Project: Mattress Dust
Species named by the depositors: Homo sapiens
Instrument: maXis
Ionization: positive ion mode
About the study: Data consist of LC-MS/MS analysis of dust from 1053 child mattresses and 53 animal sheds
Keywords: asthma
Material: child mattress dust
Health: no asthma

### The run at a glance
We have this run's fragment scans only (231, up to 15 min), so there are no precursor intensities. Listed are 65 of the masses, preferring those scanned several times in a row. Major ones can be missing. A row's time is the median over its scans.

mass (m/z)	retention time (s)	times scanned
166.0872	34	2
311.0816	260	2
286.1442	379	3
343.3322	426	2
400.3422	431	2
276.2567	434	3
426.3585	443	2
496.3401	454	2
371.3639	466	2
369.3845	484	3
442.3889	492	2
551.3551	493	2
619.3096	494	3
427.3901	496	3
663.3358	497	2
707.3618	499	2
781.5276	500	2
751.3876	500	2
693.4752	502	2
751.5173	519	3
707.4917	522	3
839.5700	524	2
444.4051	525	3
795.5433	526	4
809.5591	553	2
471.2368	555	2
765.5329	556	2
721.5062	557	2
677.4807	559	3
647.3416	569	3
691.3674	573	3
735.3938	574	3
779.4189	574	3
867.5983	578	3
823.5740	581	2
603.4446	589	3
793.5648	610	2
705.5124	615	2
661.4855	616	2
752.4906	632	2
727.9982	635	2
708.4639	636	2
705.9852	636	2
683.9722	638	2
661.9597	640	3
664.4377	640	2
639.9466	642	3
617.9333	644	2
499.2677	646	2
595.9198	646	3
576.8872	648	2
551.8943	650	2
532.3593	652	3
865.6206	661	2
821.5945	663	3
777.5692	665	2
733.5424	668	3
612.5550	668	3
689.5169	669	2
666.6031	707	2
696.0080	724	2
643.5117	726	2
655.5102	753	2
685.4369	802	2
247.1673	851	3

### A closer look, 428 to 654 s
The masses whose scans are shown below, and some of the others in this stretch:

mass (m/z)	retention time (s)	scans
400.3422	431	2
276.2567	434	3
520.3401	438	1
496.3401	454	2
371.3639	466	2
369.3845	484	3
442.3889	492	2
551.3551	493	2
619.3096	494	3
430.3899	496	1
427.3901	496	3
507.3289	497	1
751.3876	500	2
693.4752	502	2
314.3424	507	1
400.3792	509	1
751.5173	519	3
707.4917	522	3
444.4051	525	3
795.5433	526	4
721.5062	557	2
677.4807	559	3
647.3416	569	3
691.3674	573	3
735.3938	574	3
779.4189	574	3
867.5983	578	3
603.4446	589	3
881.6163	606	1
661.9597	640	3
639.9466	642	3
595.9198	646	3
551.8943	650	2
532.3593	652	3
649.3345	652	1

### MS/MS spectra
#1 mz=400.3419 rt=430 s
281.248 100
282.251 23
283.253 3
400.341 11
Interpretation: Likely formula C23H46NO4 ([M]+, ion C23H46NO4+).
Ranked candidates for C23H46NO4 [M]+:
  0.25 CCCCCCC=CCCCCCCCC(=O)OCC[N+](C)(CCO)CCO
  0.09 2-[(3S)-3-acetyloxyhexadecanoyl]oxyethyl-trimethylazanium, CCCCCCCCCCCCCC(CC(=O)OCC[N+](C)(C)C)OC(C)=O
  0.66 something else
Fragment ions:
  m/z 400.341 precursor
  m/z 281.248 C18H33O2+

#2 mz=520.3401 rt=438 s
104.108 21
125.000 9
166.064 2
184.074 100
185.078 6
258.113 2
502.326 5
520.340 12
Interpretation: lysophosphatidylcholine; LPC 18:2; C26H50NO7P; [M+H]+.
Fragment ions:
  m/z 520.340 precursor
  m/z 502.326 C26H49NO6P+ (loss of H2O)
  m/z 125.000 C2H6O4P+
  m/z 104.108 C5H14NO+

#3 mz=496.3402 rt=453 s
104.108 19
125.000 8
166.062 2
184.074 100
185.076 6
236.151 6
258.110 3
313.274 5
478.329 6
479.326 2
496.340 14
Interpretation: Lipid: LPC 16:0 (C24H50NO7P, [M+H]+).
Fragment ions:
  m/z 496.340 precursor
  m/z 478.329 C24H49NO6P+ (loss of H2O)
  m/z 313.274 C19H37O3+
  m/z 125.000 C2H6O4P+
  m/z 104.108 C5H14NO+

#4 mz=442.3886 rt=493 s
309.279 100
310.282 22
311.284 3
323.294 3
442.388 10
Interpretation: Tentative composition C26H52NO4+. Another ion of the same compound would help confirm this.
Fragment ions:
  m/z 442.388 precursor
  m/z 309.279 C20H37O2+

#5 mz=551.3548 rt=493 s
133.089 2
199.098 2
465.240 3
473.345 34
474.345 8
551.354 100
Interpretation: Tentative composition C29H52NaO8+.

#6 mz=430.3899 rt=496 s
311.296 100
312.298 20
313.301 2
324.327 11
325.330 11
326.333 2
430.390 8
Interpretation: [M]+ of C25H52NO4; a weak lead is bis(2-hydroxyethyl)-methyl-(2-octadecanoyloxyethyl)azanium, CCCCCCCCCCCCCCCCCC(=O)OCC[N+](C)(CCO)CCO or something close to it.
Fragment ions:
  m/z 430.390 precursor
  m/z 324.327 C21H42NO+
  m/z 311.296 C20H39O2+

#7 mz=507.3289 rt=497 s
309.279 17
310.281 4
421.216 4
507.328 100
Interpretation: Tentative composition C29H47O7+. A better scan would help confirm this.
Ranked candidates for C29H46O7 [M+H]+:
  0.36 CCCCCCCC(=O)OC1CCC2(C)OC2C(O)C2=C(C)C(=O)OC2(OC)CC(C)=CCCC1C
  0.64 something else
Fragment ions:
  m/z 507.328 precursor
  m/z 309.279 C20H37O2+

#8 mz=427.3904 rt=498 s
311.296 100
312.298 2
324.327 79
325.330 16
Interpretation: [M+H]+ of C25H50N2O3; a weak lead is carboxymethyl-dimethyl-[3-(octadecanoylamino)propyl]azanium, CCCCCCCCCCCCCCCCCC(=O)NCCC[N+](C)(C)CC(=O)[O-] or something close to it.
Fragment ions:
  m/z 324.327 C21H42NO+
  m/z 311.296 C20H39O2+

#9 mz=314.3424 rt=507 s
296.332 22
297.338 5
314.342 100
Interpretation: Likely formula C20H43NO ([M+H]+, ion C20H44NO+).
Fragment ions:
  m/z 314.342 precursor
  m/z 296.332 C20H42N+ (loss of H2O)

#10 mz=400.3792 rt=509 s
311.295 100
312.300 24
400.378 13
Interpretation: [M]+ of C24H50NO3; a weak lead is 2-hydroxyethyl-dimethyl-(2-octadecanoyloxyethyl)azanium, CCCCCCCCCCCCCCCCCC(=O)OCC[N+](C)(C)CCO or something close to it.
Fragment ions:
  m/z 400.378 precursor
  m/z 311.295 C20H39O2+ (loss of C4H11NO)

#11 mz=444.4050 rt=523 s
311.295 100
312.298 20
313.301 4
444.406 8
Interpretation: Tentative composition C26H54NO4+.
Ranked candidates for C26H54NO4 [M]+:
  0.11 CCCCCCCCCCCCCCCCCC(=O)OCC[N+](C)(C)CCOCCO (in silico)
  0.89 something else
Fragment ions:
  m/z 444.406 precursor
  m/z 311.295 C20H39O2+

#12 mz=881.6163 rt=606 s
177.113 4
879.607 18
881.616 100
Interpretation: Tentative composition C44H90NaO15+. Another ion of the same compound would help confirm this.

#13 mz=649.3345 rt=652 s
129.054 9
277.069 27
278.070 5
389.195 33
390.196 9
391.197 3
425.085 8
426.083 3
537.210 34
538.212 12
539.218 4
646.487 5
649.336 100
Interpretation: Likely formula C36H50O9 ([M+Na]+, ion C36H50NaO9+).
Ranked candidates for C36H50O9 [M+Na]+:
  0.22 CCCCCCCCOC(=O)c1ccccc1C(=O)OCCOCCOC(=O)c1ccccc1C(=O)OCCCCCCCC
  0.15 CCCCC(CC)COC(=O)c1ccccc1C(=O)OCCOCCOC(=O)c1ccccc1C(=O)OCC(CC)CCCC (in silico)
  0.63 something else
Fragment ions:
  m/z 649.336 precursor
  m/z 537.210 C28H34NaO9+
  m/z 425.085 C20H18NaO9+

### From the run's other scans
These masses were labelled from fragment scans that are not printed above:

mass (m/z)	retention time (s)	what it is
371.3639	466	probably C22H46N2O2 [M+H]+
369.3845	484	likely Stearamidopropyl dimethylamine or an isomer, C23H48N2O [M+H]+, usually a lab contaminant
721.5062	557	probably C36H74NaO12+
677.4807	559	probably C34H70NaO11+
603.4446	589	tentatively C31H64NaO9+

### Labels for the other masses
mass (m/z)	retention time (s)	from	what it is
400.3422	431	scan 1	probably C23H46NO4 [M]+
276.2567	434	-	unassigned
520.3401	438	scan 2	LPC 18:2, C26H50NO7P [M+H]+
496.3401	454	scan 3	LPC 16:0, C24H50NO7P [M+H]+
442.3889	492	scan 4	tentatively C26H52NO4+
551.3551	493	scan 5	tentatively C29H52NaO8+
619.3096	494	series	likely a PEG-type polymer or detergent, one of a series with steps of C2H4O
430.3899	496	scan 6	tentatively bis(2-hydroxyethyl)-methyl-(2-octadecanoyloxyethyl)azanium or an isomer, C25H52NO4 [M]+, usually a lab contaminant
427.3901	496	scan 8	tentatively carboxymethyl-dimethyl-[3-(octadecanoylamino)propyl]azanium or an isomer, C25H50N2O3 [M+H]+, usually a lab contaminant
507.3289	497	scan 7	tentatively C29H47O7+
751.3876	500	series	likely a PEG-type polymer or detergent, one of a series with steps of C2H4O
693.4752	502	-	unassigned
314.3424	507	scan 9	probably C20H43NO [M+H]+
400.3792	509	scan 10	tentatively 2-hydroxyethyl-dimethyl-(2-octadecanoyloxyethyl)azanium or an isomer, C24H50NO3 [M]+, usually a lab contaminant
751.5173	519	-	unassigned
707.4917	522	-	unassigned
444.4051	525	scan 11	tentatively C26H54NO4+
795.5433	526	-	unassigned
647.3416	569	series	likely a PEG-type polymer or detergent, one of a series with steps of C2H4O
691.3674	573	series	likely a PEG-type polymer or detergent, one of a series with steps of C2H4O
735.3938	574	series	likely a PEG-type polymer or detergent, one of a series with steps of C2H4O
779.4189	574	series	likely a PEG-type polymer or detergent, one of a series with steps of C2H4O
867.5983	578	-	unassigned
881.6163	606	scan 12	tentatively C44H90NaO15+
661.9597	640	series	likely a PEG-type polymer or detergent, one of a series with steps of C2H4O
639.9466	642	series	likely a PEG-type polymer or detergent, one of a series with steps of C2H4O
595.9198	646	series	likely a PEG-type polymer or detergent, one of a series with steps of C2H4O
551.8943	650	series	likely a PEG-type polymer or detergent, one of a series with steps of C2H4O
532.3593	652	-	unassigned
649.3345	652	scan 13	probably C36H50O9 [M+Na]+